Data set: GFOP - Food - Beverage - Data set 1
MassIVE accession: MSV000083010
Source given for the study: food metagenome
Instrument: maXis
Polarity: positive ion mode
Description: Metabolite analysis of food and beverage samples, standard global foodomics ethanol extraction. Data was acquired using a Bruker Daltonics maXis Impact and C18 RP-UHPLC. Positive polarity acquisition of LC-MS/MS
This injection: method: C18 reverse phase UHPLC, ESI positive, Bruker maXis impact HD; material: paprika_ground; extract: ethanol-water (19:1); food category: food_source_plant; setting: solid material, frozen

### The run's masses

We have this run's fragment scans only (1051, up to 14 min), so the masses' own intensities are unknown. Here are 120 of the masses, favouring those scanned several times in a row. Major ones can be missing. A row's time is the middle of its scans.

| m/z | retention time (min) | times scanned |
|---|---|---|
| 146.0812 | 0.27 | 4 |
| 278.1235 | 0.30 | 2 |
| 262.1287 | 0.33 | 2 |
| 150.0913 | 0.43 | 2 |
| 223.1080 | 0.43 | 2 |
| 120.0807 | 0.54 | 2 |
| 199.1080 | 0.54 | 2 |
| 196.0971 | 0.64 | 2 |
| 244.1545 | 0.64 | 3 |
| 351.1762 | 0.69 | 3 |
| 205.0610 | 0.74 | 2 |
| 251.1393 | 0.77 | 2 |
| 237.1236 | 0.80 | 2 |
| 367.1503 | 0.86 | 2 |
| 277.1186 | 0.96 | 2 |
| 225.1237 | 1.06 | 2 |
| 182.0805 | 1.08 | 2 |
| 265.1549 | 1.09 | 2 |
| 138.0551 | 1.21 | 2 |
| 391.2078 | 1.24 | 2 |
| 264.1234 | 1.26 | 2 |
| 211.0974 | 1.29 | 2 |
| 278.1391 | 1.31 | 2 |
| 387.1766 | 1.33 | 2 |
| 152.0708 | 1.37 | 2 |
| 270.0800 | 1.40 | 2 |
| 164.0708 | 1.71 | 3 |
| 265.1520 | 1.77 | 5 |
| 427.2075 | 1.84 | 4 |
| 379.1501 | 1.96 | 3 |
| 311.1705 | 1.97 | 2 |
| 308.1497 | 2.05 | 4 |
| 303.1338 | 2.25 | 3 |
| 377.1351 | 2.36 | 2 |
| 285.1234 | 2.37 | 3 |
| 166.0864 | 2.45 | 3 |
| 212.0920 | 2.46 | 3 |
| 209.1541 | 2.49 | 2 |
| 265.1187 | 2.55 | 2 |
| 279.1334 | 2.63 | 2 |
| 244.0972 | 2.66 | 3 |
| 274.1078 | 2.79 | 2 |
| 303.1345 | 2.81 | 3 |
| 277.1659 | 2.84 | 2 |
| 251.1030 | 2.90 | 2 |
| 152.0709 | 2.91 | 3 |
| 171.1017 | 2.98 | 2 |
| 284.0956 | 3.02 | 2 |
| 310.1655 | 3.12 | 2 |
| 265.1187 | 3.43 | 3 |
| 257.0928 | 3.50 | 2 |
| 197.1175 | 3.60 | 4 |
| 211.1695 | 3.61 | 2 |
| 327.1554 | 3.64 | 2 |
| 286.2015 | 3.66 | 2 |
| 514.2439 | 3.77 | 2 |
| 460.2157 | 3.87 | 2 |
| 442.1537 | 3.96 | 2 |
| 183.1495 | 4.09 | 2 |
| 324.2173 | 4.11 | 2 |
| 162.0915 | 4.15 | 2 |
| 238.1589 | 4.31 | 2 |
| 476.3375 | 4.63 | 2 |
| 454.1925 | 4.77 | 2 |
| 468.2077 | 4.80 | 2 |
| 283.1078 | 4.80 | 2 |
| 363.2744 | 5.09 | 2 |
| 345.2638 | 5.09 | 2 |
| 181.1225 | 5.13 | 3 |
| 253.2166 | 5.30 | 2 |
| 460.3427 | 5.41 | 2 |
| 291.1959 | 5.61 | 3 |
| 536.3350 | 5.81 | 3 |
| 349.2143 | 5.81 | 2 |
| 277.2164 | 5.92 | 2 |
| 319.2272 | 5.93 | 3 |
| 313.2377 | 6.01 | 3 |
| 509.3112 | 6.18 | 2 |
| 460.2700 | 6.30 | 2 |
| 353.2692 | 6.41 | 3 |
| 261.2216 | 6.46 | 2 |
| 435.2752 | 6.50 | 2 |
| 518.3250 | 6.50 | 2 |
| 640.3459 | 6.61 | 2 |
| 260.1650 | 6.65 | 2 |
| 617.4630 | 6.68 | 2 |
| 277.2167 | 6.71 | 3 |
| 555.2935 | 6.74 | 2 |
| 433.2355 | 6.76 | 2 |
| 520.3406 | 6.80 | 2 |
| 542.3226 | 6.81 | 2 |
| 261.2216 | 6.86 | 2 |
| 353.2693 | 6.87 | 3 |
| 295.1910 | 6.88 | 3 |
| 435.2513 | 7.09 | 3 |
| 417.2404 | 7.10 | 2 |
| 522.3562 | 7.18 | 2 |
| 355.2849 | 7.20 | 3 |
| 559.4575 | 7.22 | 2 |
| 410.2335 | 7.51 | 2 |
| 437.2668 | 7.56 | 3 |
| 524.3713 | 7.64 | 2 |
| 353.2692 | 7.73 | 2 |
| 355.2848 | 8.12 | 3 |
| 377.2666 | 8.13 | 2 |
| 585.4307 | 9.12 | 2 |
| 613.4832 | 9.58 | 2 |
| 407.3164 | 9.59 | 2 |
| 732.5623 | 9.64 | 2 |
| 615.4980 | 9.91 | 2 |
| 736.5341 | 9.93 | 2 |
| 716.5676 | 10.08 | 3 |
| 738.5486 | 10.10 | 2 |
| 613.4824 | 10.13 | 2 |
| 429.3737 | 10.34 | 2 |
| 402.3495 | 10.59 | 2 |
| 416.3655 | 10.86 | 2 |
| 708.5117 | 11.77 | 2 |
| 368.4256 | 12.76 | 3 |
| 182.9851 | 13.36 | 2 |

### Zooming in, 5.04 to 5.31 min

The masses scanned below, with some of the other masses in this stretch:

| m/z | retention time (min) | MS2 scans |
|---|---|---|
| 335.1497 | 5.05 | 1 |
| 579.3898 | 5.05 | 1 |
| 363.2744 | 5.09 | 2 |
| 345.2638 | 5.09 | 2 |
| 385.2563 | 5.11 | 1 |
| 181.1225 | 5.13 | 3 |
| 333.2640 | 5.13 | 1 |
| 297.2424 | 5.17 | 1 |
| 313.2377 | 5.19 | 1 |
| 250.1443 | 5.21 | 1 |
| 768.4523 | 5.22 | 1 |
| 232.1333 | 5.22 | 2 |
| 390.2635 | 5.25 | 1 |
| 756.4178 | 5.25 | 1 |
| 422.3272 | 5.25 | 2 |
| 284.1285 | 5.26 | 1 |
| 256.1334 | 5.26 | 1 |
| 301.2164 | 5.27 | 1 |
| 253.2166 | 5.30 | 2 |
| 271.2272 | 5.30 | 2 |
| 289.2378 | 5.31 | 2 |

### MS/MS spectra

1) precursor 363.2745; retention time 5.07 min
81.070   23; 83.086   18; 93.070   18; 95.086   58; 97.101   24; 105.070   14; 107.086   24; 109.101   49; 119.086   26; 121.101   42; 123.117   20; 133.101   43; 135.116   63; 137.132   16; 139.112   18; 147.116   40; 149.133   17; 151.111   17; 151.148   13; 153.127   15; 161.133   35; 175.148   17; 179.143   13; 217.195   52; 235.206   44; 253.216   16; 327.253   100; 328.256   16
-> Likely the lipid MG 16:0;O2 (C19H38O6, [M+H]+).
Peaks:
- 81.070 = C6H9+
- 83.086 = C6H11+
- 93.070 = C7H9+
- 95.086 = C7H11+
- 97.101 = C7H13+
- 105.070 = C8H9+
- 107.086 = C8H11+
- 109.101 = C8H13+
- 119.086 = C9H11+
- 121.101 = C9H13+
- 123.117 = C9H15+
- 133.101 = C10H13+
- 135.116 = C10H15+
- 137.132 = C10H17+
- 139.112 = C9H15O+
- 147.116 = C11H15+
- 149.133 = C11H17+
- 151.111 = C10H15O+
- 151.148 = C11H19+
- 153.127 = C10H17O+
- 161.133 = C12H17+
- 175.148 = C13H19+
- 179.143 = C12H19O+
- 217.195 = C16H25+
- 235.206 = C16H27O+
- 253.216 = C16H29O2+
- 327.253 = C19H35O4+ (2 H2O lost)

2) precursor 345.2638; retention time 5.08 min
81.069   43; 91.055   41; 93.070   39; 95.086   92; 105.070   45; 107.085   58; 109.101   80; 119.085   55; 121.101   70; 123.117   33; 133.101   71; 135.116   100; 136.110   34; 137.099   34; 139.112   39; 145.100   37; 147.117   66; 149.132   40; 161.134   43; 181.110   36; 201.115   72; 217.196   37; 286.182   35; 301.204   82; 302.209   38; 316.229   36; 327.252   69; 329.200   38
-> C19H37O5+; most likely C19H36O5 as [M+H]+. No structure assigned.
Peaks:
- 81.069 = C6H9+
- 91.055 = C7H7+
- 93.070 = C7H9+
- 95.086 = C7H11+
- 105.070 = C8H9+
- 107.085 = C8H11+
- 109.101 = C8H13+
- 119.085 = C9H11+
- 121.101 = C9H13+
- 123.117 = C9H15+
- 133.101 = C10H13+
- 135.116 = C10H15+
- 139.112 = C9H15O+
- 145.100 = C11H13+
- 147.117 = C11H15+
- 149.132 = C11H17+
- 327.252 = C19H35O4+ (H2O lost)

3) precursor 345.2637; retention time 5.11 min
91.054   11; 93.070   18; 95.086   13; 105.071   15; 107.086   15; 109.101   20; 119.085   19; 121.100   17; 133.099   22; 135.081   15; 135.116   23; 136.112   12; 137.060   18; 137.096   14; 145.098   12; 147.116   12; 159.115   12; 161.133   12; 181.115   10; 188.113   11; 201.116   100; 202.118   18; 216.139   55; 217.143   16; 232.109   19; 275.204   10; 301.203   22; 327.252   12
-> Ion formula probably C19H37O5+.

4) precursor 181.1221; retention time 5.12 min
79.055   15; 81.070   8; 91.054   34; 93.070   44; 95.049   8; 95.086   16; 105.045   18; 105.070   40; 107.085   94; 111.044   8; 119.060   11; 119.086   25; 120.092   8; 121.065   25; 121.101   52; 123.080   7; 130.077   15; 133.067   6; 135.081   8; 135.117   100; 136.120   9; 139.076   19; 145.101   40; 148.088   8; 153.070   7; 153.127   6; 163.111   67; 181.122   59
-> Tentative: Dihydroactinidiolide (C11H16O2, [M+H]+), C12(C)CCCC(C)(C)C1=CC(=O)O2, or a close isomer.
Peaks:
- 79.055 = C6H7+
- 81.070 = C6H9+
- 91.054 = C7H7+ (C4H10O2 lost)
- 93.070 = C7H9+ (C4H8O2 lost)
- 95.049 = C6H7O+ (C5H10O lost)
- 95.086 = C7H11+ (C4H6O2 lost)
- 105.070 = C8H9+ (C3H8O2 lost)
- 107.085 = C8H11+ (C3H6O2 lost)
- 111.044 = C6H7O2+ (C5H10 lost)
- 119.086 = C9H11+ (C2H6O2 lost)
- 121.065 = C8H9O+ (C3H8O lost)
- 121.101 = C9H13+ (C2H4O2 lost)
- 123.080 = C8H11O+ (C3H6O lost)
- 130.077 = C10H10+•
- 135.117 = C10H15+ (CH2O2 lost)
- 139.076 = C8H11O2+ (C3H6 lost)
- 145.101 = C11H13+ (2 H2O lost)
- 153.127 = C10H17O+ (CO lost)
- 163.111 = C11H15O+ (H2O lost)
- 181.122 = C11H17O2+ precursor

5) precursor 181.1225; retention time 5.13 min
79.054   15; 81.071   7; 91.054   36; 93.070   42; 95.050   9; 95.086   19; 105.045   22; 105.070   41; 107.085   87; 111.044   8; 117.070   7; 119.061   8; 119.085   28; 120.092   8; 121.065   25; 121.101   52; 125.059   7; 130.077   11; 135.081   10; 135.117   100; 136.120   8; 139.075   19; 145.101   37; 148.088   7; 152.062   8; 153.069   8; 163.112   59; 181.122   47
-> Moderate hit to Dihydroactinidiolide, CC1(C)CCCC2(C)OC(=O)C=C12; C11H16O2 as [M+H]+. The formula is firmer than the structure.
Peaks:
- 79.054 = C6H7+
- 81.071 = C6H9+
- 91.054 = C7H7+ (C4H10O2 lost)
- 93.070 = C7H9+ (C4H8O2 lost)
- 95.050 = C6H7O+ (C5H10O lost)
- 95.086 = C7H11+ (C4H6O2 lost)
- 105.070 = C8H9+ (C3H8O2 lost)
- 107.085 = C8H11+ (C3H6O2 lost)
- 111.044 = C6H7O2+ (C5H10 lost)
- 117.070 = C9H9+
- 119.085 = C9H11+ (C2H6O2 lost)
- 121.065 = C8H9O+ (C3H8O lost)
- 121.101 = C9H13+ (C2H4O2 lost)
- 125.059 = C7H9O2+ (C4H8 lost)
- 130.077 = C10H10+•
- 135.117 = C10H15+ (CH2O2 lost)
- 139.075 = C8H11O2+ (C3H6 lost)
- 145.101 = C11H13+ (2 H2O lost)
- 163.112 = C11H15O+ (H2O lost)
- 181.122 = C11H17O2+ precursor

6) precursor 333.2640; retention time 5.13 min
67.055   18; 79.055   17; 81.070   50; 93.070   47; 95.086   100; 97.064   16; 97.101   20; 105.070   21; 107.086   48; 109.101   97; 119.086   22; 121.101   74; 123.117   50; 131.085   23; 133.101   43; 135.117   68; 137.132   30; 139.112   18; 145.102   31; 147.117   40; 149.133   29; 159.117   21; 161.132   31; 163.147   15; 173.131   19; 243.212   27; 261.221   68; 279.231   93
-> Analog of 8-hydroxy-8-(3-octyloxiran-2-yl)octanoic acid (CCCCCCCCC1OC1C(O)CCCCCCC(=O)O); mass difference +18.0106, +H2O. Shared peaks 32, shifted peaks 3. Ion formula C18H37O5+. Suggests water added: a hydrated form, or a less dehydrated ion of the same compound. The link is tentative.
Peaks:
- 79.055 = C6H7+
- 81.070 = C6H9+
- 93.070 = C7H9+
- 95.086 = C7H11+
- 97.064 = C6H9O+
- 97.101 = C7H13+
- 105.070 = C8H9+
- 107.086 = C8H11+
- 109.101 = C8H13+
- 119.086 = C9H11+
- 121.101 = C9H13+
- 123.117 = C9H15+
- 131.085 = C10H11+
- 135.117 = C10H15+
- 137.132 = C10H17+
- 139.112 = C9H15O+
- 147.117 = C11H15+
- 149.133 = C11H17+
- 159.117 = C12H15+
- 161.132 = C12H17+
- 261.221 = C18H29O+
- 279.231 = C18H31O2+ (3 H2O lost)

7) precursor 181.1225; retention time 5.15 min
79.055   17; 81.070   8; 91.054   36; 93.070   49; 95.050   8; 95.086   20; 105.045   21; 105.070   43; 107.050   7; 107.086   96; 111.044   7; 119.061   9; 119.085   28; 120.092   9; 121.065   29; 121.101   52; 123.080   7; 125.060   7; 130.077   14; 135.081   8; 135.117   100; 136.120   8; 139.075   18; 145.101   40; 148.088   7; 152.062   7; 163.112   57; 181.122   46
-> Level 3: C11H16O2 | [M+H]+ | Dihydroactinidiolide or isomer | C1CCC2(C)OC(=O)C=C2C1(C)C. (Benzofurans).
Peaks:
- 79.055 = C6H7+
- 81.070 = C6H9+
- 91.054 = C7H7+ (C4H10O2 lost)
- 93.070 = C7H9+ (C4H8O2 lost)
- 95.050 = C6H7O+ (C5H10O lost)
- 95.086 = C7H11+ (C4H6O2 lost)
- 105.070 = C8H9+ (C3H8O2 lost)
- 107.086 = C8H11+ (C3H6O2 lost)
- 111.044 = C6H7O2+ (C5H10 lost)
- 119.085 = C9H11+ (C2H6O2 lost)
- 121.065 = C8H9O+ (C3H8O lost)
- 121.101 = C9H13+ (C2H4O2 lost)
- 123.080 = C8H11O+ (C3H6O lost)
- 125.060 = C7H9O2+ (C4H8 lost)
- 130.077 = C10H10+•
- 135.117 = C10H15+ (CH2O2 lost)
- 139.075 = C8H11O2+ (C3H6 lost)
- 145.101 = C11H13+ (2 H2O lost)
- 163.112 = C11H15O+ (H2O lost)
- 181.122 = C11H17O2+ precursor

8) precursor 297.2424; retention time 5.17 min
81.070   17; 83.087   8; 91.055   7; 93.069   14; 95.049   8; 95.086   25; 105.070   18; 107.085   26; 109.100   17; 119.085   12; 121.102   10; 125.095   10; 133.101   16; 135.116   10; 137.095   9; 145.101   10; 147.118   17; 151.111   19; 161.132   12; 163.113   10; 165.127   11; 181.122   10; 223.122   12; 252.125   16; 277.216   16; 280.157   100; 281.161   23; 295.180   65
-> Composition C18H33O3+; not identified further.

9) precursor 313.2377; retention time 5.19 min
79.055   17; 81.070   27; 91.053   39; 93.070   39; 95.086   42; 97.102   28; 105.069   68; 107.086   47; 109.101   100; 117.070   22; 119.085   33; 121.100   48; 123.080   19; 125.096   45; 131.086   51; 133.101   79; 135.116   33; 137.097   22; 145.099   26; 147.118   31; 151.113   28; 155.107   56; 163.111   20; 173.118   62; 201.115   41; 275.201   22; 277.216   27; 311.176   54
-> Tentatively the lipid FA 18:2;O2 (C18H32O4, [M+H]+).
Peaks:
- 81.070 = C6H9+
- 91.053 = C7H7+
- 93.070 = C7H9+
- 95.086 = C7H11+
- 97.102 = C7H13+
- 105.069 = C8H9+
- 107.086 = C8H11+
- 109.101 = C8H13+
- 117.070 = C9H9+
- 119.085 = C9H11+
- 121.100 = C9H13+
- 123.080 = C8H11O+
- 125.096 = C8H13O+
- 131.086 = C10H11+
- 133.101 = C10H13+
- 135.116 = C10H15+
- 147.118 = C11H15+
- 151.113 = C10H15O+
- 155.107 = C9H15O2+
- 277.216 = C18H29O2+ (2 H2O lost)

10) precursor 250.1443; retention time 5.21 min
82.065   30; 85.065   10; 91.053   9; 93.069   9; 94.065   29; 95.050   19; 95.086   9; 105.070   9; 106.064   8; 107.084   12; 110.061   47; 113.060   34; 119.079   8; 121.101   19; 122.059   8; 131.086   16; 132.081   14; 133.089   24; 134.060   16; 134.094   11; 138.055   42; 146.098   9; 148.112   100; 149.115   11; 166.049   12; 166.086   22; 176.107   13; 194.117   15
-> Composition C14H20NO3+; not identified further.
Peaks:
- 82.065 = C5H8N+
- 85.065 = C5H9O+
- 93.069 = C7H9+
- 94.065 = C6H8N+
- 95.050 = C6H7O+
- 95.086 = C7H11+
- 105.070 = C8H9+
- 110.061 = C6H8NO+
- 113.060 = C6H9O2+
- 121.101 = C9H13+
- 131.086 = C10H11+
- 132.081 = C9H10N+
- 133.089 = C9H11N+•
- 134.060 = C8H8NO+
- 138.055 = C7H8NO2+
- 148.112 = C10H14N+
- 166.049 = C8H8NO3+ (C6H12 lost)
- 166.086 = C9H12NO2+ (C5H8O lost)
- 176.107 = C11H14NO+ (C3H6O2 lost)

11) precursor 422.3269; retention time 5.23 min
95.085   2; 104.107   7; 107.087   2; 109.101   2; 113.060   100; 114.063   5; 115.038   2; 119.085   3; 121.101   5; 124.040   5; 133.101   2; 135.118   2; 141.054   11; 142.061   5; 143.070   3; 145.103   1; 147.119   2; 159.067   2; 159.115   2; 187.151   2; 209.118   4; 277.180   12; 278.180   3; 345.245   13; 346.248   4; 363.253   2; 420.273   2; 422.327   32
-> Composition C25H44NO4+; not identified further. Likely class: Prenol lipids.
Peaks:
- 104.107 = C5H14NO+
- 113.060 = C6H9O2+
- 121.101 = C9H13+
- 124.040 = C6H6NO2+
- 141.054 = C7H9O3+
- 209.118 = C12H17O3+
- 277.180 = C17H25O3+
- 422.327 = C25H44NO4+ precursor

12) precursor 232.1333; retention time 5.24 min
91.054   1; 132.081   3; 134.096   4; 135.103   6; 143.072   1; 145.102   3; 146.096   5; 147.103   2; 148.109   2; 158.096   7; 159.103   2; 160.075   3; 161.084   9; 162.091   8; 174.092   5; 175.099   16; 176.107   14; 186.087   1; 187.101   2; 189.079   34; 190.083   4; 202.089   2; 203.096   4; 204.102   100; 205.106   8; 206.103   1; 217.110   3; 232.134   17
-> C14H18NO2+; most likely C14H17NO2 as [M+H]+. No structure assigned.
Peaks:
- 134.096 = C9H12N+ (C5H6O2 lost)
- 146.096 = C10H12N+ (C4H6O2 lost)
- 158.096 = C11H12N+ (C3H6O2 lost)
- 162.091 = C10H12NO+ (C4H6O lost)
- 174.092 = C11H12NO+ (C3H6O lost)
- 175.099 = C11H13NO+•
- 176.107 = C11H14NO+ (C3H4O lost)
- 189.079 = C11H11NO2+•
- 204.102 = C12H14NO2+ (C2H4 lost)
- 232.134 = C14H18NO2+ precursor
Chance of each structure for C14H17NO2 [M+H]+:
- 6-ethoxy-2,2,4-trimethylquinolin-8-one, CCOC1=CC(=O)C2=NC(C)(C)C=C(C)C2=C1, p=17%
- other, p=83%

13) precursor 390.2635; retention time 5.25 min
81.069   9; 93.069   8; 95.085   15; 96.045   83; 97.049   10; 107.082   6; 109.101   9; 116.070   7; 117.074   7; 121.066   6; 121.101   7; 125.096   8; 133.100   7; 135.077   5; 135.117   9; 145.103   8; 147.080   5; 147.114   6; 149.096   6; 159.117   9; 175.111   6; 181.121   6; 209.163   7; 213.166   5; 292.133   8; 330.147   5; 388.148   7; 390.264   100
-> Ion formula probably C23H36NO4+.
Peaks:
- 81.069 = C6H9+
- 93.069 = C7H9+
- 95.085 = C7H11+
- 96.045 = C5H6NO+
- 109.101 = C8H13+
- 116.070 = C5H10NO2+
- 121.101 = C9H13+
- 125.096 = C8H13O+
- 133.100 = C10H13+
- 135.117 = C10H15+
- 147.080 = C10H11O+
- 149.096 = C10H13O+
- 159.117 = C12H15+
- 175.111 = C12H15O+
- 390.264 = C23H36NO4+ precursor

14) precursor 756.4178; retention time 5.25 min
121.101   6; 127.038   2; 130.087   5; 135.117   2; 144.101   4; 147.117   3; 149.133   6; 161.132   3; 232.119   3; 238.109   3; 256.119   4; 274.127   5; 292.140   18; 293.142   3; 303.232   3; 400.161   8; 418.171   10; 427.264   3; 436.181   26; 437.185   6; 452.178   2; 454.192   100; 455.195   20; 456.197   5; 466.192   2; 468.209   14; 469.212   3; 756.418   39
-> Small ions: 149.133 C11H17+, 130.087 C6H12NO2+, 121.101 C9H13+.

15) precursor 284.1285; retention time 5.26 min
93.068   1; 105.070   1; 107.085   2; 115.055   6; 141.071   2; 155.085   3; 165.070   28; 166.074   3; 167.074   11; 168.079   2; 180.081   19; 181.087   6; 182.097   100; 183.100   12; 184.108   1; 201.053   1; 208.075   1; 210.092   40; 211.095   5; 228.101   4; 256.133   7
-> C17H18NO3+; most likely C17H17NO3 as [M+H]+. No structure assigned.
Peaks:
- 165.070 = C13H9+
- 180.081 = C13H10N+
- 182.097 = C13H12N+
- 210.092 = C14H12NO+ (C3H6O2 lost)
- 256.133 = C16H18NO2+ (CO lost)

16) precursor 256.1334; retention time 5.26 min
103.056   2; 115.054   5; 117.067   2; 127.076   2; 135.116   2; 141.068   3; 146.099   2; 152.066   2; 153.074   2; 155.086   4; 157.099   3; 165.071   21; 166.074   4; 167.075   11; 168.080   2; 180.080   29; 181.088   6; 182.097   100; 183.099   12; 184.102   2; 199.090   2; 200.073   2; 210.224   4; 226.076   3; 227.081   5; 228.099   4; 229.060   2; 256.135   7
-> Ion formula probably C16H18NO2+. This ion alone may not settle the call.
Peaks:
- 115.054 = C9H7+
- 155.086 = C12H11+
- 180.080 = C13H10N+ (C3H8O2 lost)
- 182.097 = C13H12N+ (C3H6O2 lost)
- 256.135 = C16H18NO2+ precursor

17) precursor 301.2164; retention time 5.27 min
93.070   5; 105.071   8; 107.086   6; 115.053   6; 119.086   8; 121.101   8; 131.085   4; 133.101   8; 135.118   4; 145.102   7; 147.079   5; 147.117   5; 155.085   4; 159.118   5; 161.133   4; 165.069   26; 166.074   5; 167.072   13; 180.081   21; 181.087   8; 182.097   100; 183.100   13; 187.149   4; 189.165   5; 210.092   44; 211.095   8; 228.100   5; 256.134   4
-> Ion formula probably C20H29O2+. Much of the strong signal is not assigned to this ion.

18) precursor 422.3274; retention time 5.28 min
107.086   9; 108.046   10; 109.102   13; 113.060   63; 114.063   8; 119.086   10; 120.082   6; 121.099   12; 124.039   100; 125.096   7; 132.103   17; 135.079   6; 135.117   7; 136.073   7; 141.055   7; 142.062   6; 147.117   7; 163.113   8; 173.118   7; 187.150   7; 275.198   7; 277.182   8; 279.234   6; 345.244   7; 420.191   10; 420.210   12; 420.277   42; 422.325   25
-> Ion formula probably C25H44NO4+.
Peaks:
- 107.086 = C8H11+
- 109.102 = C8H13+
- 113.060 = C6H9O2+
- 119.086 = C9H11+
- 124.039 = C6H6NO2+
- 125.096 = C8H13O+
- 135.117 = C10H15+
- 141.055 = C7H9O3+
- 147.117 = C11H15+
- 422.325 = C25H44NO4+ precursor
Chance of each structure for C25H40O4 [M+NH4]+:
- CC(C1CC1C(=O)O)C1CCC2C3C(O)CC4CC(O)CCC4(C)C3CCC12C, p=15%
- other, p=85%

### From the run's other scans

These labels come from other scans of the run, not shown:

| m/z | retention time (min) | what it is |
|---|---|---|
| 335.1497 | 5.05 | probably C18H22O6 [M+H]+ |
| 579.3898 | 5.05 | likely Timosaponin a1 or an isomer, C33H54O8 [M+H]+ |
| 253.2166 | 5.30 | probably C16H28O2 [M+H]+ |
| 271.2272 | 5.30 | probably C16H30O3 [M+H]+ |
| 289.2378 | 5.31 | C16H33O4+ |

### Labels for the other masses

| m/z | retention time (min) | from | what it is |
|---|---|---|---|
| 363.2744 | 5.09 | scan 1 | likely MG 16:0;O2, C19H38O6 [M+H]+ |
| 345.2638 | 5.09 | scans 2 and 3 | probably C19H36O5 [M+H]+ |
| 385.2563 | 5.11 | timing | probably [M+Na]+ of the molecule that gives 363.2744 (likely MG 16:0;O2) |
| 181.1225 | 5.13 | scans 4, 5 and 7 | tentatively Dihydroactinidiolide or an isomer, C11H16O2 [M+H]+ |
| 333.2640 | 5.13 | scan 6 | C18H37O5+ |
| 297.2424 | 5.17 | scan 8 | probably C18H33O3+ |
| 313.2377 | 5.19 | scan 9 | tentatively FA 18:2;O2, C18H32O4 [M+H]+ |
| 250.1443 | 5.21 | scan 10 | C14H20NO3+ |
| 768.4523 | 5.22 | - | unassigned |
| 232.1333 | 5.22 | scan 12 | probably C14H17NO2 [M+H]+ |
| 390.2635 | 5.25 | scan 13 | tentatively C23H36NO4+ |
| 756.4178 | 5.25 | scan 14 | unassigned |
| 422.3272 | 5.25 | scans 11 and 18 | C25H44NO4+ |
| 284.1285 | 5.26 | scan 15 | probably C17H17NO3 [M+H]+ |
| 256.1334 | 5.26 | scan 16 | tentatively C16H18NO2+ |
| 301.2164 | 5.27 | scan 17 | tentatively C20H29O2+ (the spectrum may be mixed) |

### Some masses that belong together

- At 5.09 min, 2 masses probably come from one molecule, likely MG 16:0;O2 (C19H38O6): 363.2744 [M+H]+ and 385.2563 [M+Na]+.